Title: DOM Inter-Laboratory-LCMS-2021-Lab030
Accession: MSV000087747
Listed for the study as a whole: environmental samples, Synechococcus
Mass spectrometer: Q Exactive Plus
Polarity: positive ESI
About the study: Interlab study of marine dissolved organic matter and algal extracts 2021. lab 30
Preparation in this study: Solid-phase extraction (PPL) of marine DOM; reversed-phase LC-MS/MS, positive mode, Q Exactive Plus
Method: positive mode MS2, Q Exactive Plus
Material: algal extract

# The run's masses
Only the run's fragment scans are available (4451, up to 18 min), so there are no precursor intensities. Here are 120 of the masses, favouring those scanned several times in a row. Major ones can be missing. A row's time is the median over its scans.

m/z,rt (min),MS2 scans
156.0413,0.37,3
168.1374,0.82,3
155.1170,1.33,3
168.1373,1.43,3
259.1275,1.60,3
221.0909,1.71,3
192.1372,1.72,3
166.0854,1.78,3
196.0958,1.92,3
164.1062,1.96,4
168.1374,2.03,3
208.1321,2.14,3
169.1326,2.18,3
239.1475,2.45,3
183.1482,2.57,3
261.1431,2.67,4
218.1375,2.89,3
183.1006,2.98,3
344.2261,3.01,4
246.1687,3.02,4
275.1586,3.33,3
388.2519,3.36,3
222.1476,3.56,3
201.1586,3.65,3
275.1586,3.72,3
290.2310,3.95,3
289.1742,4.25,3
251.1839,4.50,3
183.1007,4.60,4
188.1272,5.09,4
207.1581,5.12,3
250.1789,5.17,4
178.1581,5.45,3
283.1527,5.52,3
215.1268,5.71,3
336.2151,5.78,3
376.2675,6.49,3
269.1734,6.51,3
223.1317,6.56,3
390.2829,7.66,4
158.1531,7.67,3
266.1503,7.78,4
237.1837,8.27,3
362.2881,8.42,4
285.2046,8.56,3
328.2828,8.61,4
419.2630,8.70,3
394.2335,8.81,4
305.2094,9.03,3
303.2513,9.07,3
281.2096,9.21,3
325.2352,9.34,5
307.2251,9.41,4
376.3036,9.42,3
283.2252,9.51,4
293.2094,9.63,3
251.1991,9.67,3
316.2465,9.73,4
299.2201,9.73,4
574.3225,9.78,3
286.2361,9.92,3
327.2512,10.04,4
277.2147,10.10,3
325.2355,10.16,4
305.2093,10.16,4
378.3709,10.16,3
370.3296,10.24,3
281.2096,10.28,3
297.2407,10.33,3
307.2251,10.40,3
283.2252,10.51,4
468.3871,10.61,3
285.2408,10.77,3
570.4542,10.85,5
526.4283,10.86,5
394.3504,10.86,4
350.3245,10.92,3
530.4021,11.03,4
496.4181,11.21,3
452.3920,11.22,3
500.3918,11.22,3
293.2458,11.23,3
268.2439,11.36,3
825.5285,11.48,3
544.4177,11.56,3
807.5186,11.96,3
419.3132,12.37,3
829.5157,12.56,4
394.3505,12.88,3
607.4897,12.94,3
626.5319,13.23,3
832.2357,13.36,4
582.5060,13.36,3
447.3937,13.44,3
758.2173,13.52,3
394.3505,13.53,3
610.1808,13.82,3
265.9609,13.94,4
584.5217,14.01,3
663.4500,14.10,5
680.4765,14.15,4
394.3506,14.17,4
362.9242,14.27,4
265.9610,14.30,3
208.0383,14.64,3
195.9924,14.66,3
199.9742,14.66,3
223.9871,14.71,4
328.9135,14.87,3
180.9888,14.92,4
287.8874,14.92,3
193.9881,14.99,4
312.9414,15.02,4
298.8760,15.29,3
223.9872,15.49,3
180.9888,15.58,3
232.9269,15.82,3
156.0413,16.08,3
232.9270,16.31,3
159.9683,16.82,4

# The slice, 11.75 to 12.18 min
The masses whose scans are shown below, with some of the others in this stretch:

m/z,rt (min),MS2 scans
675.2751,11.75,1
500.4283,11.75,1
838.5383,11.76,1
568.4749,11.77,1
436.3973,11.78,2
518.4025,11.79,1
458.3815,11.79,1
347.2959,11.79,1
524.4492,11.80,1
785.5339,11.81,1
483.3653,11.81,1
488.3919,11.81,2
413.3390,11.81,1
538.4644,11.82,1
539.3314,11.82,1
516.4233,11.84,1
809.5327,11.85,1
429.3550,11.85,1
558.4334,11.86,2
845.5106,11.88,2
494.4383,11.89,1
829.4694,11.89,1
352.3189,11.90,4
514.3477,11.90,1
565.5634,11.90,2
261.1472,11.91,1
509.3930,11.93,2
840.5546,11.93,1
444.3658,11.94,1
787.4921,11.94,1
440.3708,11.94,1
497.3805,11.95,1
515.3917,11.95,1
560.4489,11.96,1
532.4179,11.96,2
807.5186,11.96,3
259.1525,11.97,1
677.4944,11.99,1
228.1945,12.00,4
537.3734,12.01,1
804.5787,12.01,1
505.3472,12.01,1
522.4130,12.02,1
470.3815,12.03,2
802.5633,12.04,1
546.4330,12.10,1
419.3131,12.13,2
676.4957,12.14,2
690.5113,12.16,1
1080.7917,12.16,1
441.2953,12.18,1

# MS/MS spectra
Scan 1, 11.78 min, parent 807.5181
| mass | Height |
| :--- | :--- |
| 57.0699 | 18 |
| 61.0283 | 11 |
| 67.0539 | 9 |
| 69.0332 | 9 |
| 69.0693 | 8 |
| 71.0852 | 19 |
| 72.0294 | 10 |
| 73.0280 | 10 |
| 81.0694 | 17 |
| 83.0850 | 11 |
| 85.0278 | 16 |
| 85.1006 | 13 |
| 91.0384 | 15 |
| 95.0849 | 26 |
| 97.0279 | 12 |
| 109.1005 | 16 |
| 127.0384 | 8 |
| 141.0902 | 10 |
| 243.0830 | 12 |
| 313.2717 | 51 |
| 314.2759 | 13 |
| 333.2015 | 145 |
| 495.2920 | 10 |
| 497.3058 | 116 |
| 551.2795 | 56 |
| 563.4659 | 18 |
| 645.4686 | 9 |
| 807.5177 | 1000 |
Ion formula probably C43H76NaO12+. Confidence 0.69.

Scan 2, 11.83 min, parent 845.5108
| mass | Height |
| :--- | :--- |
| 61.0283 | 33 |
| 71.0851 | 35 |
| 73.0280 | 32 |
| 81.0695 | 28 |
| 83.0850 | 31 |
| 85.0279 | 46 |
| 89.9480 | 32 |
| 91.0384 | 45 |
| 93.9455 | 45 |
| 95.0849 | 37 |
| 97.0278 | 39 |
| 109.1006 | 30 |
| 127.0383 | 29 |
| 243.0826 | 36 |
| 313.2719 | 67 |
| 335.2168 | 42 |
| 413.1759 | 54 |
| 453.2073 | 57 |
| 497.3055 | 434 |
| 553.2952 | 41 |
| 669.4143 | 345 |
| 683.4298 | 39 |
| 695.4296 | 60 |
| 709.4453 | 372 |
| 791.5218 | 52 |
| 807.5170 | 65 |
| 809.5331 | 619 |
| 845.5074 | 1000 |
Precursor loses HCl to 809.5331. Fragments with one fitting formula: 97.0278 C5H5O2+, 95.0849 C7H11+, 91.0384 C3H7O3+, 85.0279 C4H5O2+, 71.0851 C5H11+.

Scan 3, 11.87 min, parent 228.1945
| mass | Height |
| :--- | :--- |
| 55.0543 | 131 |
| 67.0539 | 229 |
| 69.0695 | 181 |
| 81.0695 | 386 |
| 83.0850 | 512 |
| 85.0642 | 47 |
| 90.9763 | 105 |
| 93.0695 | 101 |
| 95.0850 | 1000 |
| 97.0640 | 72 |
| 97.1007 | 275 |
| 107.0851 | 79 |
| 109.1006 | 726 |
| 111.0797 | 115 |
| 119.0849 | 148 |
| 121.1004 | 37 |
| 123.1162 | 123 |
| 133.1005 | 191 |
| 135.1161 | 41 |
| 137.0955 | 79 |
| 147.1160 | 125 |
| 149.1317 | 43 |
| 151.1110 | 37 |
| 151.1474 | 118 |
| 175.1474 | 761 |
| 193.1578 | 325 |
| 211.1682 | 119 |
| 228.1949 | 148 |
The ion is C13H26NO2+. Confidence 1.00.

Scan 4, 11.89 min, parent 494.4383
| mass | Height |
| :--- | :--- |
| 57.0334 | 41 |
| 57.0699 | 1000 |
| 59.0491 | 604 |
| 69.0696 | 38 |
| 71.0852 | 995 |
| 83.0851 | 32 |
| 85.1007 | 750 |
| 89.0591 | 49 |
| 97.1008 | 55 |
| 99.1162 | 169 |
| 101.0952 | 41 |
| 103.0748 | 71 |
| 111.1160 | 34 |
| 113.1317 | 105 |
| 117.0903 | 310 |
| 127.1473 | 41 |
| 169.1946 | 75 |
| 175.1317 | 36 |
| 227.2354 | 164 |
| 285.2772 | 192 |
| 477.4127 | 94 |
Assigned product ions: 85.1007 C6H13+, 71.0852 C5H11+, 57.0699 C4H9+. Likely formula C27H56O6 ([M+NH4]+, ion C27H60NO6+). Confidence 0.99.
Possible structures for C27H56O6 [M+NH4]+ (probability):
  CCCCCCCCCCCCOCC(C)OCC(C)OCC(C)OCC(C)OCC(C)O (in silico), p=0.19
  CCCCCCCCCCCCOC(C)COC(C)COC(C)COC(C)COC(C)CO, p=0.12
  something else, p=0.69

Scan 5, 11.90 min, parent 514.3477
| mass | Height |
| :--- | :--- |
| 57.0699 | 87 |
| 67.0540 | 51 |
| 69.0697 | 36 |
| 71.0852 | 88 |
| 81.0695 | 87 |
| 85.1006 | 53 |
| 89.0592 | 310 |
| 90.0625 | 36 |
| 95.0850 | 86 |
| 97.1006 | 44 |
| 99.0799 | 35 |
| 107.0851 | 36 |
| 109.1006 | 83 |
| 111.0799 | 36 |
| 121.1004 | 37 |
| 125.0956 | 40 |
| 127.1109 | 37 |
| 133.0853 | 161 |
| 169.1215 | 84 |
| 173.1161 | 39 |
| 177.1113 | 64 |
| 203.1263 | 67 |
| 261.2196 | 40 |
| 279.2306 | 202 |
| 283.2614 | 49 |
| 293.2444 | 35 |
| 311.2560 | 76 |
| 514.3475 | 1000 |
Likely formula C29H49NO5 ([M+Na]+, ion C29H49NNaO5+). This ion alone may not settle the call. Confidence 0.76.

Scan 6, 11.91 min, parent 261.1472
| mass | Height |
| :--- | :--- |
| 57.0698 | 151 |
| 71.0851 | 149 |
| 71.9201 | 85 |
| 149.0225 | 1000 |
Assigned product ions: 149.0225 C8H5O3+, 71.0851 C5H11+, 57.0698 C4H9+. The ion is C16H21O3+. Confidence 1.00.

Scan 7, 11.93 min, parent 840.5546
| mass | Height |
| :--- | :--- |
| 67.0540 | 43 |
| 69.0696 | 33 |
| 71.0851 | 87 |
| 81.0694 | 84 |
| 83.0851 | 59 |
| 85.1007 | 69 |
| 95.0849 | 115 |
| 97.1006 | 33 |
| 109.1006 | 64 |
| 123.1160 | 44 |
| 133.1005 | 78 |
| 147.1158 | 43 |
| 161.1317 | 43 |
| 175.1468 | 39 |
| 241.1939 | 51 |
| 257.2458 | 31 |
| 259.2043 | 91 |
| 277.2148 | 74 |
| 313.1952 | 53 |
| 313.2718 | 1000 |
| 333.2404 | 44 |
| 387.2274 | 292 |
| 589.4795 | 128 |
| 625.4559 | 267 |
Fragments with one fitting formula: 133.1005 C10H13+, 95.0849 C7H11+, 85.1007 C6H13+, 81.0694 C6H9+, 71.0851 C5H11+.

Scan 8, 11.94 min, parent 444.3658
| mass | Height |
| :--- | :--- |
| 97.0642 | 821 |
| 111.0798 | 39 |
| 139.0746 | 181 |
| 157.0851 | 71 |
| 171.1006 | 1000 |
Assigned ions: 171.1006 C9H15O3+, 157.0851 C8H13O3+, 139.0746 C8H11O2+, 97.0642 C6H9O+. The ion is C25H50NO5+. Confidence 0.99.

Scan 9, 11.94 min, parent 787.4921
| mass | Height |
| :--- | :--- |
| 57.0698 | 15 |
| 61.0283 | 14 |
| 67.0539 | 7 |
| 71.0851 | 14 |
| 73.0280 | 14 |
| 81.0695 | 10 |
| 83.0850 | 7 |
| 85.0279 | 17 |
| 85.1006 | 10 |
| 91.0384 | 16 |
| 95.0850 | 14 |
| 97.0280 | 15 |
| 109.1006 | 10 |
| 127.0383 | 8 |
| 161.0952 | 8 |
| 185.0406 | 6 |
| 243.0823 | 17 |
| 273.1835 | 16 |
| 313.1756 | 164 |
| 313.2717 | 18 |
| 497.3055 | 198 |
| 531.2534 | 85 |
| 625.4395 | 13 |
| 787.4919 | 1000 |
Fragment formulas: 531.2534 C27H40NaO9+, 497.3055 C25H46NaO8+, 313.1756 C18H26NaO3+. Likely formula C43H72O11 ([M+Na]+, ion C43H72NaO11+). Confidence 0.84.

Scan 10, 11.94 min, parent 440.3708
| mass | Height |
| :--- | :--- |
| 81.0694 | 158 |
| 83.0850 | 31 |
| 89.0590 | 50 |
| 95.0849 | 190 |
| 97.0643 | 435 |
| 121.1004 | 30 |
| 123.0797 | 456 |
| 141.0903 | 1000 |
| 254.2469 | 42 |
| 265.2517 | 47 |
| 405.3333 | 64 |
The ion is C26H50NO4+. Confidence 0.99.

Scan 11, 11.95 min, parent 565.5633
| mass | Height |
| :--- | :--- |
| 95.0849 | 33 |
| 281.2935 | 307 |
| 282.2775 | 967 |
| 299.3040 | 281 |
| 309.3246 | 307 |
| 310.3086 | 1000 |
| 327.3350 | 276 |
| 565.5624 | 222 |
Assigned product ions: 327.3350 C20H43N2O+, 310.3086 C20H40NO+, 309.3246 C20H41N2+, 299.3040 C18H39N2O+, 282.2775 C18H36NO+, 281.2935 C18H37N2+. [M+H]+ of C36H72N2O2; probably N-[2-(hexadecanoylamino)ethyl]octadecanamide, CCCCCCCCCCCCCCCCCC(=O)NCCNC(=O)CCCCCCCCCCCCCCC or a near isomer. Confidence 0.73.

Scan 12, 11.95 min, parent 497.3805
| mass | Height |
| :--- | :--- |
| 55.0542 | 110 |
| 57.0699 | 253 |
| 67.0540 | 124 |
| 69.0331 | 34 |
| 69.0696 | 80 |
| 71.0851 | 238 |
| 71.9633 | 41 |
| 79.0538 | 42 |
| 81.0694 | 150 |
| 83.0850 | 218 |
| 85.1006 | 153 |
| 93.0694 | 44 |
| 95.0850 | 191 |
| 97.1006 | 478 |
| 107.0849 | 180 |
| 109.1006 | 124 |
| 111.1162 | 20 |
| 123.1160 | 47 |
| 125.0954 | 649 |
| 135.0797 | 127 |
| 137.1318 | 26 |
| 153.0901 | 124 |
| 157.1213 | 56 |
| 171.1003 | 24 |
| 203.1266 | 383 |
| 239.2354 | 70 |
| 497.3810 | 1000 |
Ion formula probably C29H53O6+. Confidence 0.80.

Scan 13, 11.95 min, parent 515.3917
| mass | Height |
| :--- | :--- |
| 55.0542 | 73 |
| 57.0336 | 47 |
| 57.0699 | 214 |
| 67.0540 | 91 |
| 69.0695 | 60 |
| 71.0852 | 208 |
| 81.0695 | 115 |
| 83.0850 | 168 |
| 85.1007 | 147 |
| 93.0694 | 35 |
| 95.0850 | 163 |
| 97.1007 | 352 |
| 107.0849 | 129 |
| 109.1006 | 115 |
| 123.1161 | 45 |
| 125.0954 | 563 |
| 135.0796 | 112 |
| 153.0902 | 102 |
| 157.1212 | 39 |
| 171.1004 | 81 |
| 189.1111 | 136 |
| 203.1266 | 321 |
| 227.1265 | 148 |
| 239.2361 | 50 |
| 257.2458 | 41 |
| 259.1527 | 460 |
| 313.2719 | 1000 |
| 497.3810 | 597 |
Fragment formulas: 497.3810 C29H53O6+, 313.2719 C19H37O3+, 259.1527 C13H23O5+, 203.1266 C10H19O4+, 125.0954 C8H13O+, 97.1007 C7H13+. Likely formula C29H54O7 ([M+H]+, ion C29H55O7+). Confidence 1.00.
Possible structures for C29H54O7 [M+H]+ (probability):
  CCCCCCCCCCCCCCCC(=O)OCC(CO)OC(=O)CCCCCCCC(=O)OC (in silico), p=0.06
  CCCCCCCCCCCCCCCC(=O)OC(CO)COC(=O)CCCCCCCC(=O)OC (in silico), p=0.05
  something else, p=0.89

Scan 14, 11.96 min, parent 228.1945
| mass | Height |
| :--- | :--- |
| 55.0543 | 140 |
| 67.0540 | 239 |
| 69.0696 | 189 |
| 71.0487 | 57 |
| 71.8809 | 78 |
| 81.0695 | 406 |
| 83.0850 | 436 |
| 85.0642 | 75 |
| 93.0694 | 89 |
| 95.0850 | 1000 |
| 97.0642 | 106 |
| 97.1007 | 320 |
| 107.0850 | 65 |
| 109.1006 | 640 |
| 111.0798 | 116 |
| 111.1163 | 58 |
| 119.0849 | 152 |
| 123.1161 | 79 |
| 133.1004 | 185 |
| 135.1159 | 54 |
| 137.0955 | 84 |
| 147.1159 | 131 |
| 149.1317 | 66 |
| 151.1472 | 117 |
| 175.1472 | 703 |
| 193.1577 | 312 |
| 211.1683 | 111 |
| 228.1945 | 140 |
Fragment formulas: 175.1472 C13H19+, 109.1006 C8H13+, 97.1007 C7H13+, 95.0850 C7H11+, 83.0850 C6H11+, 81.0695 C6H9+. The ion is C13H26NO2+. Confidence 1.00.

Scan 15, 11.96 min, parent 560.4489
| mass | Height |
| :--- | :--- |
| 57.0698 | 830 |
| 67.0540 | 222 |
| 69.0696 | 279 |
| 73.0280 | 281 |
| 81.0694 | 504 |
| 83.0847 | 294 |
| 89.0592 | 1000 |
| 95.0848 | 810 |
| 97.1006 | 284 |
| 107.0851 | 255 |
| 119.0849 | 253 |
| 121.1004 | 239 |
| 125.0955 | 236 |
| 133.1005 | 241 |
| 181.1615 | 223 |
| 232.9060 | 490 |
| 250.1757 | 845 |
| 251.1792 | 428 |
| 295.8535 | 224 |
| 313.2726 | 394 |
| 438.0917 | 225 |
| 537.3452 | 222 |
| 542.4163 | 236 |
Tentative formulas, best first: C31H62NO7+ 0.69. If C31H62NO7+: fragments: 313.2726 C19H37O3+, 95.0848 C7H11+, 81.0694 C6H9+, 57.0698 C4H9+.

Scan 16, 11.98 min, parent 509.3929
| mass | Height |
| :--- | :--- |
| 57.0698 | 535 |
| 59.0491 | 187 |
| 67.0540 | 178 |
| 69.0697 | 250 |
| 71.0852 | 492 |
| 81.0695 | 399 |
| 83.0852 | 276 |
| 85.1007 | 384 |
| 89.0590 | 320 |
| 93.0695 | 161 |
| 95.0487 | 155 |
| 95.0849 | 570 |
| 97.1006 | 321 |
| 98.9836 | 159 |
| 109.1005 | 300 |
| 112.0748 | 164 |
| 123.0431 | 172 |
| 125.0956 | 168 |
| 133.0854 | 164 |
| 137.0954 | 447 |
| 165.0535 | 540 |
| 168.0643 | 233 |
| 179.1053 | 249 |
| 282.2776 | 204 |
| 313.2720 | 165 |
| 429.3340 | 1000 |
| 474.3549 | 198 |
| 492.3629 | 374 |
Comes out with scan 5, and the two masses fit one molecule, C29H49NO5, as [M+Na]+ there and [M+NH4]+ here. The ion is then C29H53N2O5+.

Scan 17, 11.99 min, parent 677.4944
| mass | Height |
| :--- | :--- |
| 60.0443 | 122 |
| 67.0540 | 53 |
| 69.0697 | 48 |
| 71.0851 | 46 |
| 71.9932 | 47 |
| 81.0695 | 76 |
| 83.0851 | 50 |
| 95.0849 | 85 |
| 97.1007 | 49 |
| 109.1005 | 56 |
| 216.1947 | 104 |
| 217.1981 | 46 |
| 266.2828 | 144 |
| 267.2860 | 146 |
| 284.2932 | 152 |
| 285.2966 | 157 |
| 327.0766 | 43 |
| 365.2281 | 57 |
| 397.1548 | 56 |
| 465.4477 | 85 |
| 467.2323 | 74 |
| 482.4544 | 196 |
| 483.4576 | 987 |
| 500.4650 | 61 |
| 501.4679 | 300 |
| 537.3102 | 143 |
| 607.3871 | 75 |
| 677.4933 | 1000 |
Fragments with one fitting formula: 109.1005 C8H13+, 95.0849 C7H11+, 81.0695 C6H9+, 67.0540 C5H7+, 60.0443 C2H6NO+.

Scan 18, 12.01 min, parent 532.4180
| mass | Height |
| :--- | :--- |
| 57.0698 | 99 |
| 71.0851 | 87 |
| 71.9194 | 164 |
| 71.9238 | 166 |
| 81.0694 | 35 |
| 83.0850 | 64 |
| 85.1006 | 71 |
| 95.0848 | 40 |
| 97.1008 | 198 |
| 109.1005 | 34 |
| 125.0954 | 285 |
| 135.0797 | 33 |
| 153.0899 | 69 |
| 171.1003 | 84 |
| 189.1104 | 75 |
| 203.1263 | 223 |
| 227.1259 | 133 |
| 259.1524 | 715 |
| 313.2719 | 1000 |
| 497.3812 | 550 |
Appears at about the same time as scan 13, and together they fit one molecule, C29H54O7, as [M+H]+ there and [M+NH4]+ here. That would make the ion C29H58NO7+.
Possible structures for C29H54O7 [M+NH4]+ (probability):
  CCCCCCCCCCCCCCCC(=O)OCC(CO)OC(=O)CCCCCCCC(=O)OC (in silico), p=0.05
  CCCCCCCCCCCCCCCC(=O)OC(CO)COC(=O)CCCCCCCC(=O)OC (in silico), p=0.05
  something else, p=0.90

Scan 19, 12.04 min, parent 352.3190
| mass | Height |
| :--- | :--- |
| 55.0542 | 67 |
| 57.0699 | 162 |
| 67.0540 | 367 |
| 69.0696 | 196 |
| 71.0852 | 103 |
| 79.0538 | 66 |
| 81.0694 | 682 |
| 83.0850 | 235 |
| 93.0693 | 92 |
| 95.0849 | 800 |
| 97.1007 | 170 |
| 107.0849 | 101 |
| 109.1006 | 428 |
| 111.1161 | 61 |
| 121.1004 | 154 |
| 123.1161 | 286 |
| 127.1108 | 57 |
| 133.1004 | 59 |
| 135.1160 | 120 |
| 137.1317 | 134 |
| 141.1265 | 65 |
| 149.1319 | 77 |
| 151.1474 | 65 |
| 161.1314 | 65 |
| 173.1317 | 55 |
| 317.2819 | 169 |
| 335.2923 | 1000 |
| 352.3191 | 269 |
Peaks explained: 335.2923 C22H39O2+, 95.0849 C7H11+. A weak lead: FA 22:3, C22H38O2, [M+NH4]+. Confidence 0.51.

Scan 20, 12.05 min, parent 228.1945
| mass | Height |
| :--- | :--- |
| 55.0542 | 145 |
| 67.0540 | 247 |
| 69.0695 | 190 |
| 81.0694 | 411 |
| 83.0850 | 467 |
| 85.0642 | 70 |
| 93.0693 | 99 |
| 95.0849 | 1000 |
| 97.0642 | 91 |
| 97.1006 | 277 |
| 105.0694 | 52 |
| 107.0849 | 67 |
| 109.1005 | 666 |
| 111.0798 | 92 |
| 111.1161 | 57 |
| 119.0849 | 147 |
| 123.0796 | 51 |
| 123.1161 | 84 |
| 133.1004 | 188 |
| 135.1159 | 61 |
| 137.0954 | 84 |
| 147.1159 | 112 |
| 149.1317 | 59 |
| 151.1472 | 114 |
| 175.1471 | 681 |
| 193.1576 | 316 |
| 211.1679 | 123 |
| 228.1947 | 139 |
Fragment formulas: 193.1576 C13H21O+, 175.1471 C13H19+, 109.1005 C8H13+, 95.0849 C7H11+, 83.0850 C6H11+, 81.0694 C6H9+. The ion is C13H26NO2+. Confidence 1.00.

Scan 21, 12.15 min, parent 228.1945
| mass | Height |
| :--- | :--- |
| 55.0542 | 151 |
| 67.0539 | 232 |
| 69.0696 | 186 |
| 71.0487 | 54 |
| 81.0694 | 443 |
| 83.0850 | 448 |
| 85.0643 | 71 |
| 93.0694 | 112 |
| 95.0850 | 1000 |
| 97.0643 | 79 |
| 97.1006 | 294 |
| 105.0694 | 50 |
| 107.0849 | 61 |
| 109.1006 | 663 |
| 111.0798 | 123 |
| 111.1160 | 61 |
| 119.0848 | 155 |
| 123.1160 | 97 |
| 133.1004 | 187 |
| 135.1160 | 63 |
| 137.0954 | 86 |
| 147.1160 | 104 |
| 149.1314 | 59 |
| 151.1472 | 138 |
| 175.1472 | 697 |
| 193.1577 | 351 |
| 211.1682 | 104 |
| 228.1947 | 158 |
The ion is C13H26NO2+. Confidence 1.00.

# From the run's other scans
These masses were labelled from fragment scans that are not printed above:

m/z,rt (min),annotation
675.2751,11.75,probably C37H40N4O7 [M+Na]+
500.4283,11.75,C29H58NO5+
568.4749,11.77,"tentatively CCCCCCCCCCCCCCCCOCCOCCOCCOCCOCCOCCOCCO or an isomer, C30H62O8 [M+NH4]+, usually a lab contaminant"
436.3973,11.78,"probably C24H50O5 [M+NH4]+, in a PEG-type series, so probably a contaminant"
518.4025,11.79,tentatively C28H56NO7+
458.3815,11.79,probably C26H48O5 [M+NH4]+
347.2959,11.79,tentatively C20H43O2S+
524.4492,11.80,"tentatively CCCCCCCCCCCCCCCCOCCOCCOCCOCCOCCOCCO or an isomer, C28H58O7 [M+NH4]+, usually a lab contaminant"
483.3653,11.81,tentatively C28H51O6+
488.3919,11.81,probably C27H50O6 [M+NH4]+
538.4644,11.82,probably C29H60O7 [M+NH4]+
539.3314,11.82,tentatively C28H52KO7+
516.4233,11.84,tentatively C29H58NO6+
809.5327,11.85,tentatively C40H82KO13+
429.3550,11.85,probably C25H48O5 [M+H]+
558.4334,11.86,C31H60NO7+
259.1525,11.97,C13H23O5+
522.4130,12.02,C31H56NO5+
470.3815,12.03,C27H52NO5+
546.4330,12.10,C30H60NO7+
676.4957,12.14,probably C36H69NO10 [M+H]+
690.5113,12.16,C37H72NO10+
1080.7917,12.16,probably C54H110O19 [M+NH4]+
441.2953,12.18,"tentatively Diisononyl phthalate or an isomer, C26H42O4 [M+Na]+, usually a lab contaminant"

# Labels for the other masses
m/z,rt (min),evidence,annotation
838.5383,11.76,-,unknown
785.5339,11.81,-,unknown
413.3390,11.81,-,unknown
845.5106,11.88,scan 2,unknown
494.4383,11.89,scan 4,probably C27H56O6 [M+NH4]+
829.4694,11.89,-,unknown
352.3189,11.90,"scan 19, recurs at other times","tentatively FA 22:3, C22H38O2 [M+NH4]+ (perhaps background, or a peak's tail)"
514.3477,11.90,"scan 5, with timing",probably [M+Na]+ of the molecule that gives 509.3930 (C29H49NO5)
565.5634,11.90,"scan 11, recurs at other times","likely N-[2-(hexadecanoylamino)ethyl]octadecanamide or an isomer, C36H72N2O2 [M+H]+, usually a lab contaminant (perhaps background, or a peak's tail)"
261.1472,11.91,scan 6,C16H21O3+
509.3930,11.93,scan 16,probably C29H49NO5 [M+NH4]+
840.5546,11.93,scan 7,unknown
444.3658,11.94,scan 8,C25H50NO5+
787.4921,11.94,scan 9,probably C43H72O11 [M+Na]+
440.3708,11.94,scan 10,C26H50NO4+
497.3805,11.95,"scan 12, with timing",probably [M+H-H2O]+ of the molecule that gives 515.3917 (C29H54O7)
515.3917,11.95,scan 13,probably C29H54O7 [M+H]+
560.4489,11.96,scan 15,unknown
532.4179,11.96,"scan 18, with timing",probably [M+NH4]+ of the molecule that gives 515.3917 (C29H54O7)
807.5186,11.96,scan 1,tentatively C43H76NaO12+
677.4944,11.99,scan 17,unknown
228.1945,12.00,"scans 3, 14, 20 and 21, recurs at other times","C13H26NO2+ (perhaps background, or a peak's tail)"
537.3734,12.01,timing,probably [M+Na]+ of the molecule that gives 515.3917 (C29H54O7)
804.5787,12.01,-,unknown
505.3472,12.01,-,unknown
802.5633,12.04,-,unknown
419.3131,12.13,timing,"probably [M+H]+ of the molecule that gives 441.2953 (tentatively Diisononyl phthalate or an isomer), usually a lab contaminant"

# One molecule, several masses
- At 11.93 min, 2 masses probably come from one molecule, C29H49NO5: 509.3930 [M+NH4]+ and 514.3477 [M+Na]+.
- At 11.95 min, 4 masses probably come from one molecule, C29H54O7: 515.3917 [M+H]+, 537.3734 [M+Na]+, 532.4179 [M+NH4]+ and 497.3805 [M+H-H2O]+.
- At 12.18 min, 2 masses probably come from one molecule, tentatively Diisononyl phthalate or an isomer (C26H42O4), usually a lab contaminant: 441.2953 [M+Na]+ and 419.3131 [M+H]+.